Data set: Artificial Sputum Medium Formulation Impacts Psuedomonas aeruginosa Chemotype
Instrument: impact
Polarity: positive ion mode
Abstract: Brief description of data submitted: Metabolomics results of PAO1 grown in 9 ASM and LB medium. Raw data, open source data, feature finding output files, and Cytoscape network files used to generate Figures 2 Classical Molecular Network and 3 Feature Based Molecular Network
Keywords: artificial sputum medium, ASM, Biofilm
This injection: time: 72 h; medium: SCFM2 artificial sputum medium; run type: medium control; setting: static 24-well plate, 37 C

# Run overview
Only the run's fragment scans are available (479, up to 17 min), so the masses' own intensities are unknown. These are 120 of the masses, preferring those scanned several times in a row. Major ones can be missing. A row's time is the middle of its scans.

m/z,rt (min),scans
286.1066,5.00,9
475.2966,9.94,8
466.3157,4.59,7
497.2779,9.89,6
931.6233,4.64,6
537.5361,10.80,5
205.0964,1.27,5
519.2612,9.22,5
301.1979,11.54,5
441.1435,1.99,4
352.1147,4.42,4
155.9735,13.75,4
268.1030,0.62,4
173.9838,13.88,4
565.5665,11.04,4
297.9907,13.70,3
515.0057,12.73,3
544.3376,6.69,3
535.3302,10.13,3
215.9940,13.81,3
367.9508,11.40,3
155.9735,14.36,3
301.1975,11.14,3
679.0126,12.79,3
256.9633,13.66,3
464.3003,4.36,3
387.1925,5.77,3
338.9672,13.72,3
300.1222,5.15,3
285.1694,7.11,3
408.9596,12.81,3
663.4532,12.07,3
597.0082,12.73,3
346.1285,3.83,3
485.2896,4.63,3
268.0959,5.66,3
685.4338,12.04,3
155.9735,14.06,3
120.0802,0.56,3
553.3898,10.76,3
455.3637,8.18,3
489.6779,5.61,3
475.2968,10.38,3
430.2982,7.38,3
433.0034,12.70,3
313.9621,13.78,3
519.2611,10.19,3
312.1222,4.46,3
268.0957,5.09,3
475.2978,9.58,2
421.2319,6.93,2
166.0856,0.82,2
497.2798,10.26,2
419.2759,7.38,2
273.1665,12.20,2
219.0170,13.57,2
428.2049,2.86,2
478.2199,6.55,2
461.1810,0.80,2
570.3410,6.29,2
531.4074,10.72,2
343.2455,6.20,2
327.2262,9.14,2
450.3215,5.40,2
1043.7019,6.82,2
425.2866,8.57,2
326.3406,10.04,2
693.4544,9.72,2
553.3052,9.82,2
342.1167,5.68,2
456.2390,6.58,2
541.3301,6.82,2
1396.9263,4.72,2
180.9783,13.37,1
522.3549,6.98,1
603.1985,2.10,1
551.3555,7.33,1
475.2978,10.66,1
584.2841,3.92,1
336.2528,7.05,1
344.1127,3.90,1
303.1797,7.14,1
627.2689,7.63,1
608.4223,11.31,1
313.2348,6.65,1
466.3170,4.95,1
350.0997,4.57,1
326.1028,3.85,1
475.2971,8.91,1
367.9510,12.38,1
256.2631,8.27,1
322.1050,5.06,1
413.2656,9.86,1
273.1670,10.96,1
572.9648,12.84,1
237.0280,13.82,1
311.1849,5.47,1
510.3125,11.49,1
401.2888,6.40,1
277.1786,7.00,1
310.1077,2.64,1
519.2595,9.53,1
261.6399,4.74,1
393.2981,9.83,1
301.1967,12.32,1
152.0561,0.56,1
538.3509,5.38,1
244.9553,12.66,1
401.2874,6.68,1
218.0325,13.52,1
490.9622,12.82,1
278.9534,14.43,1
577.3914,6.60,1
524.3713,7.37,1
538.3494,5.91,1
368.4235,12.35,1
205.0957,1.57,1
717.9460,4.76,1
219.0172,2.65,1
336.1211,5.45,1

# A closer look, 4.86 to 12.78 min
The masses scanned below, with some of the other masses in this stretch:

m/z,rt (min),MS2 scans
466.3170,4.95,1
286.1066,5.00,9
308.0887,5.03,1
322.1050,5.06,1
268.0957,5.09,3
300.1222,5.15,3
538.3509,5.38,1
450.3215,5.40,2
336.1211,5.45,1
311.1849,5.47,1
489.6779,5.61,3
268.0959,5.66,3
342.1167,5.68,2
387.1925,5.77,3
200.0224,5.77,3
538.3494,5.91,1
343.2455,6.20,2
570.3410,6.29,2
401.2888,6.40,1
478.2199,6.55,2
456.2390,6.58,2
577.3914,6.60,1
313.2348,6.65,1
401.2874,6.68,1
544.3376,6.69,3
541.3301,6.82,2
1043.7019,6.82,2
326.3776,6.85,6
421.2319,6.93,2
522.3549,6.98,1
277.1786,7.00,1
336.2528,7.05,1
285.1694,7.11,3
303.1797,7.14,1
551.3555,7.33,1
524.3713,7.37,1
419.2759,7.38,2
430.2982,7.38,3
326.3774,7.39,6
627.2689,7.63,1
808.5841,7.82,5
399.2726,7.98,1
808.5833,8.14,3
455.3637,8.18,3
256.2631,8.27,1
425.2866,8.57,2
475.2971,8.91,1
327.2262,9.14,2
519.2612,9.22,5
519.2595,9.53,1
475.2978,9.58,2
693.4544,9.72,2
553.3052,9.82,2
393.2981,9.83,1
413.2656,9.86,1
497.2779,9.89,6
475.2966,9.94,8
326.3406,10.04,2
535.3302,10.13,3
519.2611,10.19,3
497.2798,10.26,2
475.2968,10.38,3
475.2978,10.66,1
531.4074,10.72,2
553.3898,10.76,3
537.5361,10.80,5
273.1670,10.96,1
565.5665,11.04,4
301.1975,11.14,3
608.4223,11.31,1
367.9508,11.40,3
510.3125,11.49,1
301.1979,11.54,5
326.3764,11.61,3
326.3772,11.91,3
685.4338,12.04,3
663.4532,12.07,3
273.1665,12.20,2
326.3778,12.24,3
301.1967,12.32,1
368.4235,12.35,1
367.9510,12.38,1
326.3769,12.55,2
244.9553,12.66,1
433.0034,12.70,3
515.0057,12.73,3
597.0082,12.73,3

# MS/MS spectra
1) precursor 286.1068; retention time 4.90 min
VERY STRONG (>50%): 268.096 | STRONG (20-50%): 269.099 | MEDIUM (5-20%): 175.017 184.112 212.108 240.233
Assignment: Ion C16H16NO4+, likely [M+H]+ of C16H15NO4; structure open. This scan alone may not settle the call.
Fragment ions: 268.096 C16H14NO3+ (loss of H2O) | 212.108 C14H14NO+ (loss of C2H2O3) | 184.112 C13H14N+
Possible structures for C16H15NO4 [M+H]+ (probability): Coumarin 343, O=C(O)c1cc2cc3c4c(c2oc1=O)CCCN4CCC3, p=37% | none of these, p=63%

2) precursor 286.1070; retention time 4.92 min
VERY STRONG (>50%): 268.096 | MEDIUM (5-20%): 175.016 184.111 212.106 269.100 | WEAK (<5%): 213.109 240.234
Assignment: [M+H]+ of C16H15NO4, probably Coumarin 343, O=C(O)c1cc2cc3c4c(c2oc1=O)CCCN4CCC3. Class: Coumarins and derivatives.
Fragment ions: 268.096 C16H14NO3+ (loss of H2O) | 212.106 C14H14NO+ (loss of C2H2O3) | 184.111 C13H14N+
Possible structures for C16H15NO4 [M+H]+ (probability): Coumarin 343, O=C(O)c1cc2cc3c4c(c2oc1=O)CCCN4CCC3, p=82% | none of these, p=18%

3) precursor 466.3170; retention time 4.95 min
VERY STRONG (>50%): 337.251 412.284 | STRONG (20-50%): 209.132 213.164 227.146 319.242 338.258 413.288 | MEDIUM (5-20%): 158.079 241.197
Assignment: [M+H]+ of C26H43NO6, probably glycocholic acid, CC(CCC(=O)NCC(=O)O)C1CCC2C3C(O)CC4CC(O)CCC4(C)C3CC(O)C12C. Class: Steroids and steroid derivatives.
Fragment ions: 412.284 C26H38NO3+ (loss of 3 H2O) | 337.251 C24H33O+ | 319.242 C24H31+ | 213.164 C16H21+ | 209.132 C16H17+
Possible structures for C26H43NO6 [M+H]+ (probability): glycocholic acid, CC(CCC(=O)NCC(=O)O)C1CCC2C3C(O)CC4CC(O)CCC4(C)C3CC(O)C12C, p=81% | CC(CCC(=O)NCC(=O)O)C1CCC2C3(O)CCC4CC(O)CCC4(C)C3CC(O)C12C, p=6% | none of these, p=13%

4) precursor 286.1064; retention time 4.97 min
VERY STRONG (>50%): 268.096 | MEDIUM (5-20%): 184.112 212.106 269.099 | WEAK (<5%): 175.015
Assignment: [M+H]+ of C16H15NO4, probably Coumarin 343, O=C(O)c1cc2cc3c4c(c2oc1=O)CCCN4CCC3. Class: Coumarins and derivatives.
Fragment ions: 268.096 C16H14NO3+ (loss of H2O) | 212.106 C14H14NO+ (loss of C2H2O3) | 184.112 C13H14N+
Possible structures for C16H15NO4 [M+H]+ (probability): Coumarin 343, O=C(O)c1cc2cc3c4c(c2oc1=O)CCCN4CCC3, p=82% | none of these, p=18%

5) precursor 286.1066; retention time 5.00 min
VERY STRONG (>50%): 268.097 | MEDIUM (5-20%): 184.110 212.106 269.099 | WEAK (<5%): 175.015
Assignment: [M+H]+ of C16H15NO4, probably Coumarin 343, O=C(O)c1cc2cc3c4c(c2oc1=O)CCCN4CCC3. Class: Coumarins and derivatives.
Fragment ions: 268.097 C16H14NO3+ (loss of H2O) | 212.106 C14H14NO+ (loss of C2H2O3) | 184.110 C13H14N+
Possible structures for C16H15NO4 [M+H]+ (probability): Coumarin 343, O=C(O)c1cc2cc3c4c(c2oc1=O)CCCN4CCC3, p=82% | none of these, p=18%

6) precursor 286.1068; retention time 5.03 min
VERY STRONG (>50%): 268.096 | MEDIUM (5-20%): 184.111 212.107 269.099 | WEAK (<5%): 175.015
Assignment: [M+H]+ of C16H15NO4, probably Coumarin 343, O=C(O)c1cc2cc3c4c(c2oc1=O)CCCN4CCC3.
Fragment ions: 268.096 C16H14NO3+ (loss of H2O) | 212.107 C14H14NO+ (loss of C2H2O3) | 184.111 C13H14N+
Possible structures for C16H15NO4 [M+H]+ (probability): Coumarin 343, O=C(O)c1cc2cc3c4c(c2oc1=O)CCCN4CCC3, p=82% | none of these, p=18%

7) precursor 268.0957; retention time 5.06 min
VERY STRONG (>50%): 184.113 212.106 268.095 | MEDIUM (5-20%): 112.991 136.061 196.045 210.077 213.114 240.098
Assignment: The ion is C16H14NO3+. This scan alone may not settle the call.
Fragment ions: 268.095 C16H14NO3+ (precursor) | 212.106 C14H14NO+ (loss of C2O2) | 184.113 C13H14N+ (loss of C3O3)

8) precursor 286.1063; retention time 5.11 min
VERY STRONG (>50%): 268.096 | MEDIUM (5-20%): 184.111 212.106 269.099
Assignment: [M+H]+ of C16H15NO4, probably Coumarin 343, O=C(O)c1cc2cc3c4c(c2oc1=O)CCCN4CCC3. Class: Coumarins and derivatives.
Fragment ions: 268.096 C16H14NO3+ (loss of H2O) | 212.106 C14H14NO+ (loss of C2H2O3) | 184.111 C13H14N+
Possible structures for C16H15NO4 [M+H]+ (probability): Coumarin 343, O=C(O)c1cc2cc3c4c(c2oc1=O)CCCN4CCC3, p=82% | none of these, p=18%

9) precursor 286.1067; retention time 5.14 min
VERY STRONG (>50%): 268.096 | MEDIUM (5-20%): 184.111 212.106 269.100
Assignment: [M+H]+ of C16H15NO4, probably Coumarin 343, O=C(O)c1cc2cc3c4c(c2oc1=O)CCCN4CCC3. Class: Coumarins and derivatives.
Fragment ions: 268.096 C16H14NO3+ (loss of H2O) | 212.106 C14H14NO+ (loss of C2H2O3) | 184.111 C13H14N+
Possible structures for C16H15NO4 [M+H]+ (probability): Coumarin 343, O=C(O)c1cc2cc3c4c(c2oc1=O)CCCN4CCC3, p=82% | none of these, p=18%

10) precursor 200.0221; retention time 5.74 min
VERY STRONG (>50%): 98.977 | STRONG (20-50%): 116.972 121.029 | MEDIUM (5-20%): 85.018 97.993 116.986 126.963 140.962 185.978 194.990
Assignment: Reads as inorganic or metal-containing ion. This scan alone may not settle the call.

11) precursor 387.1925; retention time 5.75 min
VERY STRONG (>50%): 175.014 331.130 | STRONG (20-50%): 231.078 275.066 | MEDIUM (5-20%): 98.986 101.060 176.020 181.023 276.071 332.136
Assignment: Ion formula probably C19H32O6P+.
Fragment ions: 331.130 C15H24O6P+ (loss of C4H8) | 275.066 C11H16O6P+ | 231.078 C10H16O4P+ | 175.014 C6H8O4P+ | 101.060 C5H9O2+
Possible structures for C19H31O6P [M+H]+ (probability): CC(C)(C)c1ccc(OP2(=O)OCC(CO)(CO)CO2)c(C(C)(C)C)c1 (in silico), p=18% | none of these, p=82%

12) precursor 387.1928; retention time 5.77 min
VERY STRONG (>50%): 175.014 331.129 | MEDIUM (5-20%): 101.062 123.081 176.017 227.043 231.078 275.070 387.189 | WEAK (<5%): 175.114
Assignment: Ion formula probably C19H32O6P+.
Fragment ions: 387.189 C19H32O6P+ (precursor) | 331.129 C15H24O6P+ (loss of C4H8) | 231.078 C10H16O4P+ | 175.014 C6H8O4P+ | 123.081 C8H11O+
Possible structures for C19H31O6P [M+H]+ (probability): CC(C)(C)c1ccc(OP2(=O)OCC(CO)(CO)CO2)c(C(C)(C)C)c1 (in silico), p=18% | none of these, p=82%

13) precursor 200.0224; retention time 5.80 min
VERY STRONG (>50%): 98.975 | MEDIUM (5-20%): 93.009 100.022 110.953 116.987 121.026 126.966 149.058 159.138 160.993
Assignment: Reads as inorganic or metal-containing ion.

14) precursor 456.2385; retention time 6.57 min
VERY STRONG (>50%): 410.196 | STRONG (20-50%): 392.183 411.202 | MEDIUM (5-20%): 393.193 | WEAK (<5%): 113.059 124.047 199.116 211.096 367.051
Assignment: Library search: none. Formula: undetermined. Mass differences fit C2H6O to 410.196.

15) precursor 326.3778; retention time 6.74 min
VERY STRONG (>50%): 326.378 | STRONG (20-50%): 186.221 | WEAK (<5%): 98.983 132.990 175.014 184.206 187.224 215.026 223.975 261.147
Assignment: Tentatively Didecyl-dimethylammonium, CCCCCCCCCC[N+](C)(C)CCCCCCCCCC or a related isomer (C22H48N, [M]+). Class: Organonitrogen compounds.
Fragment ions: 326.378 C22H48N+ (precursor) | 186.221 C12H28N+ | 184.206 C12H26N+

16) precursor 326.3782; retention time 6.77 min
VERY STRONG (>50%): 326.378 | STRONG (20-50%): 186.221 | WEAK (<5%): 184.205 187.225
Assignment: [M]+ of C22H48N; probably Didecyl-dimethylammonium, CCCCCCCCCC[N+](C)(C)CCCCCCCCCC or a near isomer.
Fragment ions: 326.378 C22H48N+ (precursor) | 186.221 C12H28N+ | 184.205 C12H26N+

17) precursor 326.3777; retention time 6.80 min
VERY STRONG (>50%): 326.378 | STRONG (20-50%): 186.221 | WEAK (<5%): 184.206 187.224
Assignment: [M]+ of C22H48N; probably Didecyl-dimethylammonium, CCCCCCCCCC[N+](C)(C)CCCCCCCCCC or a near isomer. Class: Organonitrogen compounds.
Fragment ions: 326.378 C22H48N+ (precursor) | 186.221 C12H28N+ | 184.206 C12H26N+

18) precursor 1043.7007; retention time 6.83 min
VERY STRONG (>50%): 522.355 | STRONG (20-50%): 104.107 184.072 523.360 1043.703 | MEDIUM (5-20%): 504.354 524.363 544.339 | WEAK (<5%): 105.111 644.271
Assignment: The ion is C52H105N2O14P2+. Some main peaks are unassigned, so the spectrum may be mixed.

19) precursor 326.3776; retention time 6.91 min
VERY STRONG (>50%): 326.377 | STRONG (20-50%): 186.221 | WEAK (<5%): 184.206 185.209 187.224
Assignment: [M]+ of C22H48N; probably Didecyl-dimethylammonium, CCCCCCCCCC[N+](C)(C)CCCCCCCCCC or a near isomer. Class: Organonitrogen compounds.
Fragment ions: 326.377 C22H48N+ (precursor) | 186.221 C12H28N+ | 184.206 C12H26N+

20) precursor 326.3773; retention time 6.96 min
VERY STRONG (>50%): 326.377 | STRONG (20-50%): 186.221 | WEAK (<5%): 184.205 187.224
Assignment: [M]+ of C22H48N; probably Didecyl-dimethylammonium, CCCCCCCCCC[N+](C)(C)CCCCCCCCCC or a near isomer. Class: Organonitrogen compounds.
Fragment ions: 326.377 C22H48N+ (precursor) | 186.221 C12H28N+ | 184.205 C12H26N+

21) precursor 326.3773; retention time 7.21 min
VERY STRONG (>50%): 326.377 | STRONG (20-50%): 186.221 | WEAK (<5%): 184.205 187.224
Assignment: [M]+ of C22H48N; probably Didecyl-dimethylammonium, CCCCCCCCCC[N+](C)(C)CCCCCCCCCC or a near isomer. Class: Organonitrogen compounds.
Fragment ions: 326.377 C22H48N+ (precursor) | 186.221 C12H28N+ | 184.205 C12H26N+

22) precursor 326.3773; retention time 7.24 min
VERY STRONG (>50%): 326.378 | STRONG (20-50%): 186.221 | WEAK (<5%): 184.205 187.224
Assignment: [M]+ of C22H48N; probably Didecyl-dimethylammonium, CCCCCCCCCC[N+](C)(C)CCCCCCCCCC or a near isomer. Class: Organonitrogen compounds.
Fragment ions: 326.378 C22H48N+ (precursor) | 186.221 C12H28N+ | 184.205 C12H26N+

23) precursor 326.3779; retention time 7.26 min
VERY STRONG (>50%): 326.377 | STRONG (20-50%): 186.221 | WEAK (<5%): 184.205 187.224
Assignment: [M]+ of C22H48N; probably Didecyl-dimethylammonium, CCCCCCCCCC[N+](C)(C)CCCCCCCCCC or a near isomer. Class: Organonitrogen compounds.
Fragment ions: 326.377 C22H48N+ (precursor) | 186.221 C12H28N+ | 184.205 C12H26N+

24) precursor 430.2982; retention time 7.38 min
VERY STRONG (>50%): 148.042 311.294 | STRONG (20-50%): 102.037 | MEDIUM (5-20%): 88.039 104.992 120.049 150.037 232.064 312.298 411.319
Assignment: Ion formula probably C23H44NO4S+.
Fragment ions: 311.294 C20H39O2+ | 232.064 C9H14NO4S+ | 150.037 C8H8NS+ | 148.042 C5H10NO2S+ | 102.037 C4H8NS+ | 88.039 C3H6NO2+

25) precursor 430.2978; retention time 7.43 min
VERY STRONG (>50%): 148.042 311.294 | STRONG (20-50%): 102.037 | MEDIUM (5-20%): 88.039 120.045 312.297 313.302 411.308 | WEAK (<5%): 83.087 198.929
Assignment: Ion formula probably C23H44NO4S+. This scan alone may not settle the call.
Fragment ions: 311.294 C20H39O2+ | 148.042 C5H10NO2S+ | 102.037 C4H8NS+ | 88.039 C3H6NO2+

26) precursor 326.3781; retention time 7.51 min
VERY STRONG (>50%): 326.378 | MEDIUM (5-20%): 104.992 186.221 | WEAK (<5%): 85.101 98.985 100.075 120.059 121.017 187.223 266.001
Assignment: Ion formula probably C22H48N+.

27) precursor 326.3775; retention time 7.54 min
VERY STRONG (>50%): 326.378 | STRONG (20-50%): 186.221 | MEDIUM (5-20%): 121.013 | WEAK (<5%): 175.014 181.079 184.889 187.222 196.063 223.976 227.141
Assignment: Tentatively Didecyl-dimethylammonium, CCCCCCCCCC[N+](C)(C)CCCCCCCCCC or a related isomer (C22H48N, [M]+).

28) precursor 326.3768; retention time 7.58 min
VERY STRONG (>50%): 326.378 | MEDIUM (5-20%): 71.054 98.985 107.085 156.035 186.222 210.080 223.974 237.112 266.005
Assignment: Tentatively Didecyl-dimethylammonium, CCCCCCCCCC[N+](C)(C)CCCCCCCCCC or a related isomer (C22H48N, [M]+).

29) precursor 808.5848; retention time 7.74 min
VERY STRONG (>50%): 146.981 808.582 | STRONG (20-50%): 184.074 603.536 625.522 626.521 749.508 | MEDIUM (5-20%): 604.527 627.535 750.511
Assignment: The ion is C44H84NNaO8P+. Class: Glycerophospholipids.
Fragment ions: 808.582 C44H84NNaO8P+ (precursor) | 749.508 C41H75NaO8P+ (loss of C3H9N) | 625.522 C41H69O4+ | 146.981 C2H5NaO4P+

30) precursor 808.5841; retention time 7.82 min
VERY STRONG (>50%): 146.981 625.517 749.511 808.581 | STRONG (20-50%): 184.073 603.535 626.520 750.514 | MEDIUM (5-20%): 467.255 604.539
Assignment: The ion is C44H84NNaO8P+. Class: Glycerophospholipids.
Fragment ions: 808.581 C44H84NNaO8P+ (precursor) | 749.511 C41H75NaO8P+ (loss of C3H9N) | 467.255 C23H41NaO6P+ | 146.981 C2H5NaO4P+

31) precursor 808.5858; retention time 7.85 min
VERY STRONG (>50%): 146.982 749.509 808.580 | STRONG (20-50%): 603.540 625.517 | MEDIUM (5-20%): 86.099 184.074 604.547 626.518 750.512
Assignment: The ion is C44H84NNaO8P+. Class: Glycerophospholipids.
Fragment ions: 808.580 C44H84NNaO8P+ (precursor) | 749.509 C41H75NaO8P+ (loss of C3H9N) | 146.982 C2H5NaO4P+

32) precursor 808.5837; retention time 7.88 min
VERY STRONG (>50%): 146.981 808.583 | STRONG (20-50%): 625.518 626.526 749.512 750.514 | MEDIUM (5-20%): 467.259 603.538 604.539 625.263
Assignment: The ion is C44H84NNaO8P+. Class: Glycerophospholipids.
Fragment ions: 808.583 C44H84NNaO8P+ (precursor) | 749.512 C41H75NaO8P+ (loss of C3H9N) | 146.981 C2H5NaO4P+

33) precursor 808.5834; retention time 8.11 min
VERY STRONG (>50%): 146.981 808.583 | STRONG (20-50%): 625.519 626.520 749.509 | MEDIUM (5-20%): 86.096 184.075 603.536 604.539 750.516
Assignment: The ion is C44H84NNaO8P+.
Fragment ions: 808.583 C44H84NNaO8P+ (precursor) | 749.509 C41H75NaO8P+ (loss of C3H9N) | 626.520 C35H74NNaO4P+ | 184.075 C12H10NO+ | 146.981 C2H5NaO4P+ | 86.096 C5H12N+

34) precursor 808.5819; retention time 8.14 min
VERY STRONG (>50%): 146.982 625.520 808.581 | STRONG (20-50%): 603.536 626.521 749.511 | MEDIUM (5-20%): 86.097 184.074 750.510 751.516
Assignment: The ion is C44H84NNaO8P+. Class: Glycerophospholipids.
Fragment ions: 808.581 C44H84NNaO8P+ (precursor) | 749.511 C41H75NaO8P+ (loss of C3H9N) | 146.982 C2H5NaO4P+ | 86.097 C5H12N+

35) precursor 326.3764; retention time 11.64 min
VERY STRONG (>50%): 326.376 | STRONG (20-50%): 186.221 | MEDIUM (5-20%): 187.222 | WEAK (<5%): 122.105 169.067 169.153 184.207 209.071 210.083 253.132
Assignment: [M]+ of C22H48N; probably Didecyl-dimethylammonium, CCCCCCCCCC[N+](C)(C)CCCCCCCCCC or a near isomer. Class: Organonitrogen compounds. This scan alone may not settle the call.
Fragment ions: 326.376 C22H48N+ (precursor) | 186.221 C12H28N+
Possible structures for C22H48N [M]+ (probability): Didecyl-dimethylammonium, CCCCCCCCCC[N+](C)(C)CCCCCCCCCC, p=40% | none of these, p=60%

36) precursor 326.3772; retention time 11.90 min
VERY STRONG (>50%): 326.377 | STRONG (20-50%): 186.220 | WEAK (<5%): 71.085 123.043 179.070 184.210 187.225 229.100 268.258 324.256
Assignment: Tentatively Didecyl-dimethylammonium, CCCCCCCCCC[N+](C)(C)CCCCCCCCCC or a related isomer (C22H48N, [M]+). Class: Organonitrogen compounds. This scan alone may not settle the call.
Fragment ions: 326.377 C22H48N+ (precursor) | 186.220 C12H28N+ | 71.085 C5H11+
Possible structures for C22H48N [M]+ (probability): Didecyl-dimethylammonium, CCCCCCCCCC[N+](C)(C)CCCCCCCCCC, p=30% | decyl-dimethyl-(8-methylnonyl)azanium, CCCCCCCCCC[N+](C)(C)CCCCCCCC(C)C, p=3% | none of these, p=67%

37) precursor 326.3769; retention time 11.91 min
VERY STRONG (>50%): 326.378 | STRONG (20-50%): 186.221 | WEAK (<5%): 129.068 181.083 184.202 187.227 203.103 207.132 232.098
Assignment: Tentatively Didecyl-dimethylammonium, CCCCCCCCCC[N+](C)(C)CCCCCCCCCC or a related isomer (C22H48N, [M]+). Class: Organonitrogen compounds. This scan alone may not settle the call.
Fragment ions: 326.378 C22H48N+ (precursor) | 186.221 C12H28N+

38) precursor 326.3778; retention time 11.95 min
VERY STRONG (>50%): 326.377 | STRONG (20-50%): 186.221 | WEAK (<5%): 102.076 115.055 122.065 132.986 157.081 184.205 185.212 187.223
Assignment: [M]+ of C22H48N; probably Didecyl-dimethylammonium, CCCCCCCCCC[N+](C)(C)CCCCCCCCCC or a near isomer. Class: Organonitrogen compounds.
Fragment ions: 326.377 C22H48N+ (precursor) | 186.221 C12H28N+ | 184.205 C12H26N+
Possible structures for C22H48N [M]+ (probability): Didecyl-dimethylammonium, CCCCCCCCCC[N+](C)(C)CCCCCCCCCC, p=34% | none of these, p=66%

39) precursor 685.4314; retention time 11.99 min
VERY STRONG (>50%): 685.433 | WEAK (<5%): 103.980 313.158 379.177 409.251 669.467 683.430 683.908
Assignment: Ion formula probably C38H62NaO9+. This scan alone may not settle the call.

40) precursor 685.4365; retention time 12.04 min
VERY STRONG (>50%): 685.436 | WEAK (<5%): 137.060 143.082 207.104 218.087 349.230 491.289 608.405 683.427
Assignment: The ion is C42H63NaO4P+. Another ion of the same compound would help confirm this.

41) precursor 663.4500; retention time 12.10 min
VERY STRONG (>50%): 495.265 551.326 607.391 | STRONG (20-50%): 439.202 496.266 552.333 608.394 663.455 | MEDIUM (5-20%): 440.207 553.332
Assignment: Putatively Tris(2,4-di-tert-butylphenyl)phosphate (C42H63O4P, [M+H]+): CC(C)(C)c1ccc(OP(=O)(Oc2ccc(C(C)(C)C)cc2C(C)(C)C)Oc2ccc(C(C)(C)C)cc2C(C)(C)C)c(C(C)(C)C)c1.
Fragment ions: 663.455 C42H64O4P+ (precursor) | 607.391 C38H56O4P+ (loss of C4H8) | 551.326 C34H48O4P+ | 495.265 C30H40O4P+ | 439.202 C26H32O4P+

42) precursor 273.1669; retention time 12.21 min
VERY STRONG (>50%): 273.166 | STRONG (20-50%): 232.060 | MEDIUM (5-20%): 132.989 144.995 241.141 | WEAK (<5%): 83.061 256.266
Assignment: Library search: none. Formula: undetermined. Mass differences fit CH4O to 241.141.

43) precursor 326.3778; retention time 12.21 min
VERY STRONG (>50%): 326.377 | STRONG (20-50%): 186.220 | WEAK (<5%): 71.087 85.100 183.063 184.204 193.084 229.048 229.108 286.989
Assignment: Tentatively Didecyl-dimethylammonium, CCCCCCCCCC[N+](C)(C)CCCCCCCCCC or a related isomer (C22H48N, [M]+). Class: Organonitrogen compounds.
Fragment ions: 326.377 C22H48N+ (precursor) | 186.220 C12H28N+ | 184.204 C12H26N+ | 85.100 C6H13+ | 71.087 C5H11+
Possible structures for C22H48N [M]+ (probability): Didecyl-dimethylammonium, CCCCCCCCCC[N+](C)(C)CCCCCCCCCC, p=34% | decyl-dimethyl-(8-methylnonyl)azanium, CCCCCCCCCC[N+](C)(C)CCCCCCCC(C)C, p=4% | none of these, p=62%

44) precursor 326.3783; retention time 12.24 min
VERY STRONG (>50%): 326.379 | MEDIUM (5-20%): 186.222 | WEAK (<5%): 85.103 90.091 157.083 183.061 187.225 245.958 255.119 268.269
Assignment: Tentatively Didecyl-dimethylammonium, CCCCCCCCCC[N+](C)(C)CCCCCCCCCC or a related isomer (C22H48N, [M]+).

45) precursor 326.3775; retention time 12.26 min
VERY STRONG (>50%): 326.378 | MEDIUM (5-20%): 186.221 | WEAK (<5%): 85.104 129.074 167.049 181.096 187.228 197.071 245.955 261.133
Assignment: Tentatively Didecyl-dimethylammonium, CCCCCCCCCC[N+](C)(C)CCCCCCCCCC or a related isomer (C22H48N, [M]+). Class: Organonitrogen compounds. This scan alone may not settle the call.
Fragment ions: 326.378 C22H48N+ (precursor) | 186.221 C12H28N+

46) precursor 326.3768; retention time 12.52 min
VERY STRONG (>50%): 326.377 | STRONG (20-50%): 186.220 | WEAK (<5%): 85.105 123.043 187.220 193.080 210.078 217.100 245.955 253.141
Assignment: The ion is C22H48N+. Class: Organonitrogen compounds. This scan alone may not settle the call.
Fragment ions: 326.377 C22H48N+ (precursor) | 186.220 C12H28N+

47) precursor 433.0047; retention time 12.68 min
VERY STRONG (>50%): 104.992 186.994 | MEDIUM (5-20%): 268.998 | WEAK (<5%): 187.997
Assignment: Reads as salt cluster ion (C10H15O10Na6+).

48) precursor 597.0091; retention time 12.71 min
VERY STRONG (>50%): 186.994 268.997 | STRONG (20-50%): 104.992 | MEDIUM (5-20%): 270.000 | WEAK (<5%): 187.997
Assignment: Reads as salt cluster ion (C14H21O14Na8+).

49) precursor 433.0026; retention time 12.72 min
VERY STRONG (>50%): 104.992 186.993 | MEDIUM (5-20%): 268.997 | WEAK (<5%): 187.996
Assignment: Reads as salt cluster ion (C10H15O10Na6+).

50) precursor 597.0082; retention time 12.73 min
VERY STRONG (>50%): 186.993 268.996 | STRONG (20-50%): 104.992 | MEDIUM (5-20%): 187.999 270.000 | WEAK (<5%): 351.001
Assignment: Reads as salt cluster ion (C14H21O14Na8+).

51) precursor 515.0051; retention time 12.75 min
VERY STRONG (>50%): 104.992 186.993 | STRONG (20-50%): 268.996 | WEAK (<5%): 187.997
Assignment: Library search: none. Tentative formulas, best first: C18H15N2O12S2+ 0.21.

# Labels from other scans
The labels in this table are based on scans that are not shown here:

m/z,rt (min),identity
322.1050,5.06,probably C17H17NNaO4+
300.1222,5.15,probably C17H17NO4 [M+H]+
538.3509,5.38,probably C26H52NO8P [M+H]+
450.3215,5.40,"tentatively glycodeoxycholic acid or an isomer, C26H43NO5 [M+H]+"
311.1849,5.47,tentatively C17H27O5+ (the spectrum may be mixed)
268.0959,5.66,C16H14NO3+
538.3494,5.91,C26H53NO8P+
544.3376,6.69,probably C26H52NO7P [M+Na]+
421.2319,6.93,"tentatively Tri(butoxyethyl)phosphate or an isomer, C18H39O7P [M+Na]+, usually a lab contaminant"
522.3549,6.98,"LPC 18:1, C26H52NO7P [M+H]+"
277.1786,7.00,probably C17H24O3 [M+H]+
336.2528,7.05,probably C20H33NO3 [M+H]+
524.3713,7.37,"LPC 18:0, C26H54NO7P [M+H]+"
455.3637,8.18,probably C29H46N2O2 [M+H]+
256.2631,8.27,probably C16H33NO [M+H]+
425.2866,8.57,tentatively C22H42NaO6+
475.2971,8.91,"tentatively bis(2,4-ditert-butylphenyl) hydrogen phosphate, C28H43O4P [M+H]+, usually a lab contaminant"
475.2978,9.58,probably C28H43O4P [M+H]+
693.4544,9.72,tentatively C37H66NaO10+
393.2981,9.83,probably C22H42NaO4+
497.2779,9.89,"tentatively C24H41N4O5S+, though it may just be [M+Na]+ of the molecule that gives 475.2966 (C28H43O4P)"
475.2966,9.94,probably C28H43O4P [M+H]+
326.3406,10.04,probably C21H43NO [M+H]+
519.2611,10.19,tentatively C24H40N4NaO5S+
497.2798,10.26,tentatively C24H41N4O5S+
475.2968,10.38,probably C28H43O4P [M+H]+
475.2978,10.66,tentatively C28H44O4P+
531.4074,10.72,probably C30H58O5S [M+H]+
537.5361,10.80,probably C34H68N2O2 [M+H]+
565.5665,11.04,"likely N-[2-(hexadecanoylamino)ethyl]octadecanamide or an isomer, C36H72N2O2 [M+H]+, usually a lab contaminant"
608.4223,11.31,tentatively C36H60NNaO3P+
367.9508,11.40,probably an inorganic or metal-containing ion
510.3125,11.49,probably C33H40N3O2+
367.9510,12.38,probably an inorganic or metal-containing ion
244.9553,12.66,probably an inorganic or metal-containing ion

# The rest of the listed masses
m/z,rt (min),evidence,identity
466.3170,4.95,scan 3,"likely glycocholic acid, C26H43NO6 [M+H]+"
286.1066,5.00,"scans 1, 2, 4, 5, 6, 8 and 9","likely Coumarin 343, C16H15NO4 [M+H]+, usually a lab contaminant"
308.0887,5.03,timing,"probably [M+Na]+ of the molecule that gives 286.1066 (likely Coumarin 343), usually a lab contaminant"
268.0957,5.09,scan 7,probably C16H14NO3+
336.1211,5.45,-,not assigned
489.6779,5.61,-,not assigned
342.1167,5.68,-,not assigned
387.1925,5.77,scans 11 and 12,tentatively C19H32O6P+
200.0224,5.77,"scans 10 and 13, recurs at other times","probably an inorganic or metal-containing ion (perhaps background, or a peak's tail)"
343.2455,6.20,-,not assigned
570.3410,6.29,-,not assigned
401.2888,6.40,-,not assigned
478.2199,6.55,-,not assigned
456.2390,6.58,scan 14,not assigned
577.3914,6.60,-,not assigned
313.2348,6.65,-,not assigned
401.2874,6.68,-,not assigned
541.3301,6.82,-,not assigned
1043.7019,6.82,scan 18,probably C52H105N2O14P2+ (the spectrum may be mixed)
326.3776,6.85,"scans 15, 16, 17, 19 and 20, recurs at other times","likely Didecyl-dimethylammonium or an isomer, C22H48N [M]+, usually a lab contaminant (perhaps background, or a peak's tail)"
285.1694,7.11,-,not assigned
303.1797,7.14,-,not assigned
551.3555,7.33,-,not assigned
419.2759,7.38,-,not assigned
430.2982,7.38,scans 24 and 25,tentatively C23H44NO4S+
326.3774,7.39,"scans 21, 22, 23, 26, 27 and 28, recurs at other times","likely Didecyl-dimethylammonium or an isomer, C22H48N [M]+, usually a lab contaminant (perhaps background, or a peak's tail)"
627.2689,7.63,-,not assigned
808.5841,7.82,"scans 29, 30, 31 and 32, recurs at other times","C44H84NNaO8P+ (perhaps background, or a peak's tail)"
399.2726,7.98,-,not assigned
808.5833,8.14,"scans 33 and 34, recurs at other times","C44H84NNaO8P+ (perhaps background, or a peak's tail)"
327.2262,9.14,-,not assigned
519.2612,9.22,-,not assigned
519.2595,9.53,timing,probably [M+2Na-H]+ of the molecule that gives 475.2978 (C28H43O4P)
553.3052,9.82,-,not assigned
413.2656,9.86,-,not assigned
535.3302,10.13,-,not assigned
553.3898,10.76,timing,probably [M+Na]+ of the molecule that gives 531.4074 (C30H58O5S)
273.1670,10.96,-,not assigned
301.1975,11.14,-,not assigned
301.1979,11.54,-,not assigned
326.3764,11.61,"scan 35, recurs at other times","likely Didecyl-dimethylammonium or an isomer, C22H48N [M]+, usually a lab contaminant (perhaps background, or a peak's tail)"
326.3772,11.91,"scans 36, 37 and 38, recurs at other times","likely Didecyl-dimethylammonium or an isomer, C22H48N [M]+, usually a lab contaminant (perhaps background, or a peak's tail)"
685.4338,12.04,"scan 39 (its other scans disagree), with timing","tentatively C38H62NaO9+, though it may just be [M+Na]+ of the molecule that gives 663.4532 (putatively Tris(2,4-di-tert-butylphenyl)phosphate), usually a lab contaminant"
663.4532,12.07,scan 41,"putatively Tris(2,4-di-tert-butylphenyl)phosphate, C42H63O4P [M+H]+, usually a lab contaminant"
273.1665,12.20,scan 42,not assigned
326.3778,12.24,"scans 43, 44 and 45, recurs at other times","tentatively Didecyl-dimethylammonium or an isomer, C22H48N [M]+, usually a lab contaminant (perhaps background, or a peak's tail)"
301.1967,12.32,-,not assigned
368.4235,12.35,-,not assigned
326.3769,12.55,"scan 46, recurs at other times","probably C22H48N+ (perhaps background, or a peak's tail)"
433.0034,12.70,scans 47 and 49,probably a salt cluster ion
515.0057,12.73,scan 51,not assigned
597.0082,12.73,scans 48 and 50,probably a salt cluster ion

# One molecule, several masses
- At 5.00 min, 2 masses probably come from one molecule, likely Coumarin 343 (C16H15NO4), usually a lab contaminant: 286.1066 [M+H]+ and 308.0887 [M+Na]+.
- At 9.58 min, 2 masses probably come from one molecule, C28H43O4P: 475.2978 [M+H]+ and 519.2595 [M+2Na-H]+.
- At 10.72 min, 2 masses probably come from one molecule, C30H58O5S: 531.4074 [M+H]+ and 553.3898 [M+Na]+.